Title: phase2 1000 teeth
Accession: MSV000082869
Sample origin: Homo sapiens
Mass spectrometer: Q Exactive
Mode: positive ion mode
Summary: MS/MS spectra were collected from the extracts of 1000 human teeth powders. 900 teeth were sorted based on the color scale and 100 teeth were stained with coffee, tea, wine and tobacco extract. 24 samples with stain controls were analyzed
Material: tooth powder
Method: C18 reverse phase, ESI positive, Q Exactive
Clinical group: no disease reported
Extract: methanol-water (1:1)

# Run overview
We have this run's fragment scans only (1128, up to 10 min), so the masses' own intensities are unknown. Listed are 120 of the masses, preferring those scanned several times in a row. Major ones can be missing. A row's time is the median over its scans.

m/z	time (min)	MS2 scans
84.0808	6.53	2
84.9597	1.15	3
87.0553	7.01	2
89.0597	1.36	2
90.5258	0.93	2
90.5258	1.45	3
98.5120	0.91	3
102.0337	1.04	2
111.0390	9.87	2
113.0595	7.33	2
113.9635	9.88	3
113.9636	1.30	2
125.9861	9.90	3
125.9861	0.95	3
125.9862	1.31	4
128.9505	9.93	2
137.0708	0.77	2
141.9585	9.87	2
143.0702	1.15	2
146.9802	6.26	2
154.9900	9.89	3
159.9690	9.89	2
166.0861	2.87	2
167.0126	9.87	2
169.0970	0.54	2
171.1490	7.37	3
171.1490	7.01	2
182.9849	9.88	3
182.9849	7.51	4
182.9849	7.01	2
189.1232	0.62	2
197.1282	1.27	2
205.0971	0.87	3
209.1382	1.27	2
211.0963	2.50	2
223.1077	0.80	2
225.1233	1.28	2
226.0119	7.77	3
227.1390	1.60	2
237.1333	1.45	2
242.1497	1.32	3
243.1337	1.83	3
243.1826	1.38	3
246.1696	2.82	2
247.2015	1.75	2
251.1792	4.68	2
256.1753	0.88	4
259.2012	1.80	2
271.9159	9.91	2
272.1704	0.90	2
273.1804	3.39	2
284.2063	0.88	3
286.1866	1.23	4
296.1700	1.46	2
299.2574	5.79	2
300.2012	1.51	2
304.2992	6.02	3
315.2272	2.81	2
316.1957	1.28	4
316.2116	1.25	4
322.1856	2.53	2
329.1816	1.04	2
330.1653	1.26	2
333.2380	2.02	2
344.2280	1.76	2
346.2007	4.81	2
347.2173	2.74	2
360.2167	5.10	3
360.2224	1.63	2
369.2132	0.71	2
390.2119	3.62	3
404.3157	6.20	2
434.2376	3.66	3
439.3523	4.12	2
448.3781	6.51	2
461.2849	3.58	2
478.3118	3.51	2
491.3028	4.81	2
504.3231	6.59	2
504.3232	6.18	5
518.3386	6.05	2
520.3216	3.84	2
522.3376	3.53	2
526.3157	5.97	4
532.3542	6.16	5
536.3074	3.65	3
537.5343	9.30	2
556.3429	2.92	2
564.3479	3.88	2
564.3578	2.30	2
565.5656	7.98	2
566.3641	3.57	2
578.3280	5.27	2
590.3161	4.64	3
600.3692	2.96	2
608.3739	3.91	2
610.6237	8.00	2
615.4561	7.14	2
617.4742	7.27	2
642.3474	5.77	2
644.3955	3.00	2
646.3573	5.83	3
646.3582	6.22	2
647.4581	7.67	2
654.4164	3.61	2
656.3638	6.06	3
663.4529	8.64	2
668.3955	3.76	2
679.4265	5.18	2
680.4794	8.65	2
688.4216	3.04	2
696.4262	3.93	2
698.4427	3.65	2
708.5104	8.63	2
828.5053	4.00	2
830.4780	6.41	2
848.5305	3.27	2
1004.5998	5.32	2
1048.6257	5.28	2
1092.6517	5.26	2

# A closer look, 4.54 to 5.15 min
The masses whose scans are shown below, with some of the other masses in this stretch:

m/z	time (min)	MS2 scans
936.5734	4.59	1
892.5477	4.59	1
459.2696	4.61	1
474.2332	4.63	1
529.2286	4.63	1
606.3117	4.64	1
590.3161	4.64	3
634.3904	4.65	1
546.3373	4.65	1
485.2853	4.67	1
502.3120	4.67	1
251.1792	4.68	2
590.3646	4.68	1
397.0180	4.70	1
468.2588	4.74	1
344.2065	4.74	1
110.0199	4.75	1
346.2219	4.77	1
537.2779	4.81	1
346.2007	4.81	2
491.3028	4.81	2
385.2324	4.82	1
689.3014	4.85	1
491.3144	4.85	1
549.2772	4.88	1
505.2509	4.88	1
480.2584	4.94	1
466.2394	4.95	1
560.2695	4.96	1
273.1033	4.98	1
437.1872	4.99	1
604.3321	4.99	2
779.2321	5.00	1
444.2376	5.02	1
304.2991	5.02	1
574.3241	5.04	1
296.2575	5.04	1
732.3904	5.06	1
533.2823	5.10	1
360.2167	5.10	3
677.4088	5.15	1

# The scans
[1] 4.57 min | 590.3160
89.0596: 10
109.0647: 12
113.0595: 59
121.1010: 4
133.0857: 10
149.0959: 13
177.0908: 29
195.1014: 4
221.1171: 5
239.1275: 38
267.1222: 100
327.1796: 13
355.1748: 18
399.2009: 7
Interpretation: C28H48NO12+; most likely C28H44O12 as [M+NH4]+. No structure assigned.
Peak formulas, by exact mass: m/z 399.2009 C20H31O8+ | m/z 355.1748 C18H27O7+ | m/z 327.1796 C17H27O6+ | m/z 267.1222 C14H19O5+ | m/z 239.1275 C13H19O4+ | m/z 221.1171 C13H17O3+ | m/z 195.1014 C11H15O3+ | m/z 177.0908 C11H13O2+ | m/z 149.0959 C10H13O+ | m/z 133.0857 C6H13O3+ | m/z 121.1010 C9H13+ | m/z 113.0595 C6H9O2+ | m/z 109.0647 C7H9O+ | m/z 89.0596 C4H9O2+

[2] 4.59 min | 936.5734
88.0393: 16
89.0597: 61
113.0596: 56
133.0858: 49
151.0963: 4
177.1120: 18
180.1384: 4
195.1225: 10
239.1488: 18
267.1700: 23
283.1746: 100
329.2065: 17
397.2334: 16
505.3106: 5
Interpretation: By mass alone: 133.0858 C6H13O3+, 113.0596 C6H9O2+, 89.0597 C4H9O2+, 88.0393 C3H6NO2+. Possible markers: 133.0858 (polyethylene glycol unit), 89.0597 (polyethylene glycol unit).

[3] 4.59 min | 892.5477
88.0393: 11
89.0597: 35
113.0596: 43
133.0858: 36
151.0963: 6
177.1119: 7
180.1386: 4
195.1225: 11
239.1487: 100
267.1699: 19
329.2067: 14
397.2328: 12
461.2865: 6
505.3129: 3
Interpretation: By mass alone: 133.0858 C6H13O3+, 113.0596 C6H9O2+, 89.0597 C4H9O2+, 88.0393 C3H6NO2+. Possible markers: 133.0858 (polyethylene glycol unit), 89.0597 (polyethylene glycol unit).

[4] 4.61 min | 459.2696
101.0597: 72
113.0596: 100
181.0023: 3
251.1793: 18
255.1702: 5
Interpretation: C22H39N2O8+; most likely C22H38N2O8 as [M+H]+. No structure assigned. Likely class: Carboxylic acids and derivatives.
Peak formulas, by exact mass: m/z 255.1702 C13H23N2O3+ | m/z 251.1793 C19H23+ | m/z 113.0596 C6H9O2+ | m/z 101.0597 C5H9O2+

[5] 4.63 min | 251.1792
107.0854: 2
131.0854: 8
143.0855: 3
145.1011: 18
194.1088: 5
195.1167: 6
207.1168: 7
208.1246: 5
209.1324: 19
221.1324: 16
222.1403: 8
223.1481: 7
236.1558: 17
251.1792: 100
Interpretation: The ion is C19H23+.
Peak formulas, by exact mass: m/z 251.1792 precursor | m/z 236.1558 C18H20+• | m/z 223.1481 C17H19+ loss of C2H4 | m/z 222.1403 C17H18+• | m/z 221.1324 C17H17+ loss of C2H6 | m/z 209.1324 C16H17+ loss of C3H6 | m/z 208.1246 C16H16+• | m/z 207.1168 C16H15+ loss of C3H8 | m/z 195.1167 C15H15+ loss of C4H8 | m/z 194.1088 C15H14+• | m/z 145.1011 C11H13+ | m/z 143.0855 C11H11+ | m/z 131.0854 C10H11+ | m/z 107.0854 C8H11+

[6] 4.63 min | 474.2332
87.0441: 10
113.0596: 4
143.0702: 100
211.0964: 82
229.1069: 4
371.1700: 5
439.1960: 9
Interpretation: C22H36NO10+; most likely C22H32O10 as [M+NH4]+. No structure assigned. Likely class: Carboxylic acids and derivatives.
Peak formulas, by exact mass: m/z 439.1960 C22H31O9+ loss of H2O + NH3 | m/z 371.1700 C18H27O8+ | m/z 229.1069 C11H17O5+ | m/z 211.0964 C11H15O4+ | m/z 143.0702 C7H11O3+ | m/z 87.0441 C4H7O2+
Structure candidates for C22H32O10 [M+NH4]+, most likely first: C=C(C)C(=O)OCC(O)COC(=O)C1CCCCC1C(=O)OCC(O)COC(=O)C(=C)C 0.17 | C=C(C)C(=O)OCC(O)COC(=O)C1CCC(C(=O)OCC(O)COC(=O)C(=C)C)CC1 0.12 | C=C(C)C(=O)OCC(O)COC(=O)C(=C)CC(C)(C)C(=O)OCC(O)COC(=O)C(=C)C 0.09 | other 0.62

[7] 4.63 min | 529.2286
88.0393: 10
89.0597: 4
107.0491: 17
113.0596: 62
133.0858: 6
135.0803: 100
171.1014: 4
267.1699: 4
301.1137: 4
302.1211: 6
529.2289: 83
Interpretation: By mass alone: 135.0803 C9H11O+, 133.0858 C6H13O3+, 113.0596 C6H9O2+, 107.0491 C7H7O+, 88.0393 C3H6NO2+. Tentative formulas, best first: C26H33N4O8+ 0.29.

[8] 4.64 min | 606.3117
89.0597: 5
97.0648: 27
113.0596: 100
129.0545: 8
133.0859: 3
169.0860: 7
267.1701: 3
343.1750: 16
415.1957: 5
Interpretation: Tentative formulas, best first: C28H48NO13+ 0.87. Top candidate: [M+NH4]+ of C28H44O13. Assuming C28H48NO13+: assigned product ions: 415.1957 C20H31O9+, 343.1750 C17H27O7+, 169.0860 C9H13O3+, 129.0545 C6H9O3+, 113.0596 C6H9O2+, 97.0648 C6H9O+, 89.0597 C4H9O2+.

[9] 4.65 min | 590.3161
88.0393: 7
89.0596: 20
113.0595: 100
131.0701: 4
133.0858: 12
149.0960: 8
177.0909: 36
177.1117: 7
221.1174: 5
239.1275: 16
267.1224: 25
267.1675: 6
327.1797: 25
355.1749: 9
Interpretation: C28H48NO12+; most likely C28H44O12 as [M+NH4]+. No structure assigned.
Peak formulas, by exact mass: m/z 355.1749 C18H27O7+ | m/z 327.1797 C17H27O6+ | m/z 267.1224 C14H19O5+ | m/z 239.1275 C13H19O4+ | m/z 221.1174 C13H17O3+ | m/z 177.1117 C8H17O4+ | m/z 177.0909 C11H13O2+ | m/z 149.0960 C10H13O+ | m/z 133.0858 C6H13O3+ | m/z 131.0701 C6H11O3+ | m/z 113.0595 C6H9O2+ | m/z 89.0596 C4H9O2+

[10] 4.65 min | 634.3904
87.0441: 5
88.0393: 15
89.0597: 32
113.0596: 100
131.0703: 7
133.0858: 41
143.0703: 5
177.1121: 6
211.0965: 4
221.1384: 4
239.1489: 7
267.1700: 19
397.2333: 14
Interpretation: By mass alone: 143.0703 C7H11O3+, 133.0858 C6H13O3+, 131.0703 C6H11O3+, 113.0596 C6H9O2+, 89.0597 C4H9O2+, 88.0393 C3H6NO2+, 87.0441 C4H7O2+. Possible markers: 133.0858 (polyethylene glycol unit), 89.0597 (polyethylene glycol unit). Tentative formulas, best first: C30H56N3O11+ 0.50.

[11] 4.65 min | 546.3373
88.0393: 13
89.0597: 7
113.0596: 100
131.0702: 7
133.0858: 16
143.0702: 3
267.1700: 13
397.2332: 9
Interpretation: C26H48N3O9+; most likely C26H44N2O9 as [M+NH4]+. No structure assigned. Another ion of the same compound would help confirm this.
Peak formulas, by exact mass: m/z 397.2332 C20H33N2O6+ | m/z 267.1700 C14H23N2O3+ | m/z 133.0858 C6H13O3+ | m/z 131.0702 C6H11O3+ | m/z 113.0596 C6H9O2+ | m/z 89.0597 C4H9O2+ | m/z 88.0393 C3H6NO2+

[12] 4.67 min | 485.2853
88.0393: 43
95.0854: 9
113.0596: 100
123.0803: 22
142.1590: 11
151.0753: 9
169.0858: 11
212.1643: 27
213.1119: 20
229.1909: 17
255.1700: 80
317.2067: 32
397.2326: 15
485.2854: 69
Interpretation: Tentative composition C24H41N2O8+.
Peak formulas, by exact mass: m/z 485.2854 precursor | m/z 397.2326 C20H33N2O6+ loss of C4H8O2 | m/z 317.2067 C15H29N2O5+ | m/z 255.1700 C13H23N2O3+ | m/z 229.1909 C12H25N2O2+ | m/z 213.1119 C11H17O4+ | m/z 212.1643 C12H22NO2+ | m/z 169.0858 C9H13O3+ | m/z 151.0753 C9H11O2+ | m/z 142.1590 C9H20N+ | m/z 123.0803 C8H11O+ | m/z 113.0596 C6H9O2+ | m/z 95.0854 C7H11+ | m/z 88.0393 C3H6NO2+

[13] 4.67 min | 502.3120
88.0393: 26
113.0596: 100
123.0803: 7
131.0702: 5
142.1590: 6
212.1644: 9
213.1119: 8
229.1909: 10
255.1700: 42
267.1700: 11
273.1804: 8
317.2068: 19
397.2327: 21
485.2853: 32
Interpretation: The ion is C24H44N3O8+.
Peak formulas, by exact mass: m/z 485.2853 C24H41N2O8+ loss of NH3 | m/z 397.2327 C20H33N2O6+ | m/z 317.2068 C15H29N2O5+ | m/z 273.1804 C13H25N2O4+ | m/z 267.1700 C14H23N2O3+ | m/z 255.1700 C13H23N2O3+ | m/z 229.1909 C12H25N2O2+ | m/z 213.1119 C11H17O4+ | m/z 212.1644 C12H22NO2+ | m/z 142.1590 C9H20N+ | m/z 131.0702 C6H11O3+ | m/z 123.0803 C8H11O+ | m/z 113.0596 C6H9O2+ | m/z 88.0393 C3H6NO2+

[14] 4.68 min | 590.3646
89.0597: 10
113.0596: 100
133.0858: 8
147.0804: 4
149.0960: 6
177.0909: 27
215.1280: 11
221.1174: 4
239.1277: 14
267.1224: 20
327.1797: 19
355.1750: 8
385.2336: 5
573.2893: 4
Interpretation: By mass alone: 149.0960 C10H13O+, 133.0858 C6H13O3+, 113.0596 C6H9O2+, 89.0597 C4H9O2+. Tentative formulas, best first: C26H57NO11P+ 0.46; C31H53NNaO8+ 0.11.

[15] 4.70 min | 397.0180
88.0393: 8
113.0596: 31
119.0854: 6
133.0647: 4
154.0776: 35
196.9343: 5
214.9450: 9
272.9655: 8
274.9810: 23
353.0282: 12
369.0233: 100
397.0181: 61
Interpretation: Mass differences fit CO to 369.0233, CO2 to 353.0282. By mass alone: 119.0854 C9H11+, 113.0596 C6H9O2+, 88.0393 C3H6NO2+. Tentative formulas, best first: C19H14BrN2O3+ 0.35.

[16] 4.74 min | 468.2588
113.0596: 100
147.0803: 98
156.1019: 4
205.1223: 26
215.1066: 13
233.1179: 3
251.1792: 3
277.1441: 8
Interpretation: Tentative composition C24H38NO8+. Another ion of the same compound would help confirm this.
Peak formulas, by exact mass: m/z 277.1441 C16H21O4+ | m/z 215.1066 C14H15O2+ | m/z 205.1223 C13H17O2+ | m/z 147.0803 C10H11O+ | m/z 113.0596 C6H9O2+

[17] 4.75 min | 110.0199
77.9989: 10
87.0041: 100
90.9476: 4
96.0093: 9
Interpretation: Likely inorganic or metal-containing ion. This scan alone may not settle the call.

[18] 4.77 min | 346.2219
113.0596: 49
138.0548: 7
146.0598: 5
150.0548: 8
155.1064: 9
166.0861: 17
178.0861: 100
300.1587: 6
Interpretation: The ion is C17H32NO6+. This scan alone may not settle the call.
Peak formulas, by exact mass: m/z 178.0861 C10H12NO2+ | m/z 166.0861 C9H12NO2+ | m/z 155.1064 C9H15O2+ | m/z 150.0548 C8H8NO2+ | m/z 113.0596 C6H9O2+

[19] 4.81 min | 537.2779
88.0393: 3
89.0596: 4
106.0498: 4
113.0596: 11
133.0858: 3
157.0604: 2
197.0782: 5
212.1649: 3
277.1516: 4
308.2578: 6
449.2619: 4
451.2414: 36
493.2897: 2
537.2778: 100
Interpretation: C25H42N2NaO9+; most likely C25H42N2O9 as [M+Na]+. No structure assigned. Likely class: Carboxylic acids and derivatives.
Peak formulas, by exact mass: m/z 537.2778 precursor | m/z 493.2897 C24H42N2NaO7+ loss of CO2 | m/z 451.2414 C21H36N2NaO7+ loss of C4H6O2 | m/z 449.2619 C22H38N2NaO6+ loss of C3H4O3 | m/z 308.2578 C19H34NO2+ | m/z 277.1516 C13H22N2NaO3+ | m/z 212.1649 C12H22NO2+ | m/z 197.0782 C8H14NaO4+ | m/z 157.0604 C6H9N2O3+ | m/z 133.0858 C6H13O3+ | m/z 113.0596 C6H9O2+ | m/z 106.0498 C3H8NO3+ | m/z 89.0596 C4H9O2+ | m/z 88.0393 C3H6NO2+

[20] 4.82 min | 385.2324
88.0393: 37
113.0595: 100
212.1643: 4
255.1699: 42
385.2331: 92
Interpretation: Tentatively C=C(C)C(=O)OCCOC(=O)NC1CC(C)(C)CC(C)(CNC(=O)OC)C1 or a related isomer (C19H32N2O6, [M+H]+). Likely class: Carboxylic acids and derivatives.
Peak formulas, by exact mass: m/z 385.2331 precursor | m/z 255.1699 C13H23N2O3+ | m/z 212.1643 C12H22NO2+ | m/z 113.0595 C6H9O2+ | m/z 88.0393 C3H6NO2+
Structure candidates for C19H32N2O6 [M+H]+, most likely first: C=C(C)C(=O)OCCOC(=O)NC1CC(C)(C)CC(C)(CNC(=O)OC)C1 0.41 | C=C(C)C(=O)OCCOC(=O)NCC1(C)CC(NC(=O)OC)CC(C)(C)C1 (in silico) 0.08 | other 0.51

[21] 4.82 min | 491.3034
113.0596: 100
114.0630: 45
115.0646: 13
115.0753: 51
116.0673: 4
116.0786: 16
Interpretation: By mass alone: 115.0753 C6H11O2+, 113.0596 C6H9O2+.

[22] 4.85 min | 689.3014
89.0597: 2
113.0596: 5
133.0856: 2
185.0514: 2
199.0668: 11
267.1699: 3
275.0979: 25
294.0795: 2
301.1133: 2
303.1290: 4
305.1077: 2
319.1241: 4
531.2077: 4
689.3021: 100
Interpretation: By mass alone: 133.0856 C6H13O3+, 113.0596 C6H9O2+, 89.0597 C4H9O2+.

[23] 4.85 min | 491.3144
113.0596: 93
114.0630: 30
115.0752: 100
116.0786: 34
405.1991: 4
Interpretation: By mass alone: 115.0752 C6H11O2+, 113.0596 C6H9O2+.

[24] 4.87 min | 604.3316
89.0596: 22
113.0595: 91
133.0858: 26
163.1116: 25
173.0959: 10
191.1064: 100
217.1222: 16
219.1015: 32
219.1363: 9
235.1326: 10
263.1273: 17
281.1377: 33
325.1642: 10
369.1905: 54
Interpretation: Tentative composition C29H50NO12+.
Peak formulas, by exact mass: m/z 369.1905 C19H29O7+ | m/z 325.1642 C17H25O6+ | m/z 281.1377 C15H21O5+ | m/z 263.1273 C15H19O4+ | m/z 235.1326 C14H19O3+ | m/z 219.1015 C13H15O3+ | m/z 217.1222 C14H17O2+ | m/z 191.1064 C12H15O2+ | m/z 173.0959 C12H13O+ | m/z 163.1116 C11H15O+ | m/z 133.0858 C6H13O3+ | m/z 113.0595 C6H9O2+ | m/z 89.0596 C4H9O2+

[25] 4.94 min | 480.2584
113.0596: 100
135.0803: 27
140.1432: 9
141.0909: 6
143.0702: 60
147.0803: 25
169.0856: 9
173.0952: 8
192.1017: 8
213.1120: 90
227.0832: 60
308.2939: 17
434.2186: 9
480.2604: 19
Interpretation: Tentative composition C25H38NO8+.
Peak formulas, by exact mass: m/z 480.2604 precursor | m/z 434.2186 C23H32NO7+ loss of C2H6O | m/z 213.1120 C11H17O4+ | m/z 192.1017 C11H14NO2+ | m/z 173.0952 C12H13O+ | m/z 169.0856 C9H13O3+ | m/z 147.0803 C10H11O+ | m/z 143.0702 C7H11O3+ | m/z 141.0909 C8H13O2+ | m/z 140.1432 C9H18N+ | m/z 135.0803 C9H11O+ | m/z 113.0596 C6H9O2+

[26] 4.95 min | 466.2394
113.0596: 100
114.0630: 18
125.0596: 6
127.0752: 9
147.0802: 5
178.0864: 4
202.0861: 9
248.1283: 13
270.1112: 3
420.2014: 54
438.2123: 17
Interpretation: By mass alone: 127.0752 C7H11O2+, 125.0596 C7H9O2+, 113.0596 C6H9O2+.

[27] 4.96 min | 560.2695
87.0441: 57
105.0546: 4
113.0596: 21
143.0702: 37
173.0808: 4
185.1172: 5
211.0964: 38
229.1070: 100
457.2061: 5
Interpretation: Tentative composition C26H42NO12+.
Peak formulas, by exact mass: m/z 457.2061 C22H33O10+ | m/z 229.1070 C11H17O5+ | m/z 211.0964 C11H15O4+ | m/z 185.1172 C10H17O3+ | m/z 143.0702 C7H11O3+ | m/z 113.0596 C6H9O2+ | m/z 87.0441 C4H7O2+

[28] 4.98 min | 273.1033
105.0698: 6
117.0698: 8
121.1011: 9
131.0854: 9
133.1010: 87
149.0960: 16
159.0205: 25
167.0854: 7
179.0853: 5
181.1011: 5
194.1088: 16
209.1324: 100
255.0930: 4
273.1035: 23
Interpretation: By mass alone: 133.1010 C10H13+, 131.0854 C10H11+, 121.1011 C9H13+, 117.0698 C9H9+, 105.0698 C8H9+. Tentative formulas, best first: C16H18O2P+ 0.80; C17H18ClO+ 0.15.

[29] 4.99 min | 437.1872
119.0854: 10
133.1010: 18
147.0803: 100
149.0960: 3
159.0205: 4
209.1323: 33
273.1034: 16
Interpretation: Tentative formulas, best first: C16H29N4O10+ 0.59; C26H30O4P+ 0.33. Top candidate: [M+H]+ of C16H28N4O10. Assuming C16H29N4O10+: fragment formulas: 273.1034 C6H17N4O8+, 147.0803 C10H11O+, 133.1010 C10H13+, 119.0854 C9H11+.

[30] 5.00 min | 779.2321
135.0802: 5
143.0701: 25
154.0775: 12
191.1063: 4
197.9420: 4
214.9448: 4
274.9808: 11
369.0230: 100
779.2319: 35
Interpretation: By mass alone: 143.0701 C7H11O3+, 135.0802 C9H11O+.

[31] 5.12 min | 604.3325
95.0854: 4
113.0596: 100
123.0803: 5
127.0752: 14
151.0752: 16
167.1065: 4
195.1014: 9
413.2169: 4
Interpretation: C29H50NO12+; most likely C29H46O12 as [M+NH4]+. No structure assigned.
Peak formulas, by exact mass: m/z 413.2169 C21H33O8+ | m/z 195.1014 C11H15O3+ | m/z 167.1065 C10H15O2+ | m/z 151.0752 C9H11O2+ | m/z 127.0752 C7H11O2+ | m/z 123.0803 C8H11O+ | m/z 113.0596 C6H9O2+

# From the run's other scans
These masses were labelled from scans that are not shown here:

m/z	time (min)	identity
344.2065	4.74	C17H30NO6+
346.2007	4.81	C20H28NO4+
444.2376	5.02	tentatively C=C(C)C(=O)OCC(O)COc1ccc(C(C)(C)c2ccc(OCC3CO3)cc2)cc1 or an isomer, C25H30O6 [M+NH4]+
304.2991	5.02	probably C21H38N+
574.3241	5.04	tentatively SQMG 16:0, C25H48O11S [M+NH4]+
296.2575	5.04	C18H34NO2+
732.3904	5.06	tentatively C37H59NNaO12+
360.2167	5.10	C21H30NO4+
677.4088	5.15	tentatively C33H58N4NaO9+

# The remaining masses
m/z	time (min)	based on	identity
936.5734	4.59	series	probably a PEG-type polymer or detergent, one of a series with steps of C2H4O
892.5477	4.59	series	probably a PEG-type polymer or detergent, one of a series with steps of C2H4O
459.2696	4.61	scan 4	probably C22H38N2O8 [M+H]+
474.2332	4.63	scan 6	probably C22H32O10 [M+NH4]+
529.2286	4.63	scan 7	unlabelled
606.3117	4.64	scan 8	unlabelled
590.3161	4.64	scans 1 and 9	probably C28H44O12 [M+NH4]+
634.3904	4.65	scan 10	unlabelled
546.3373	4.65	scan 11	probably C26H44N2O9 [M+NH4]+
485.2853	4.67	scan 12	tentatively C24H41N2O8+
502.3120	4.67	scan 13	C24H44N3O8+
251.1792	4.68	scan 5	C19H23+
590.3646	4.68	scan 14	unlabelled
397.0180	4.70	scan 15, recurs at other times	unlabelled (perhaps background, or a peak's tail)
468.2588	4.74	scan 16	tentatively C24H38NO8+
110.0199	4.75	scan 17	probably an inorganic or metal-containing ion
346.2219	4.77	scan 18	probably C17H32NO6+
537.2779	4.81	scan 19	probably C25H42N2O9 [M+Na]+
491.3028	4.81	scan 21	unlabelled
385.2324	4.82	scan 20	tentatively C=C(C)C(=O)OCCOC(=O)NC1CC(C)(C)CC(C)(CNC(=O)OC)C1 or an isomer, C19H32N2O6 [M+H]+, usually a lab contaminant
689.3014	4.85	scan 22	unlabelled
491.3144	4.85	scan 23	unlabelled
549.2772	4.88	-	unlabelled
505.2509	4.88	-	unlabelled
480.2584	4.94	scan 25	tentatively C25H38NO8+
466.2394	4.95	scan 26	unlabelled
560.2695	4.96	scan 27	tentatively C26H42NO12+
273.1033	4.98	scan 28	unlabelled
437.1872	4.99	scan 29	unlabelled
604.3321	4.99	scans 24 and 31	probably C29H46O12 [M+NH4]+
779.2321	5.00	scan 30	unlabelled
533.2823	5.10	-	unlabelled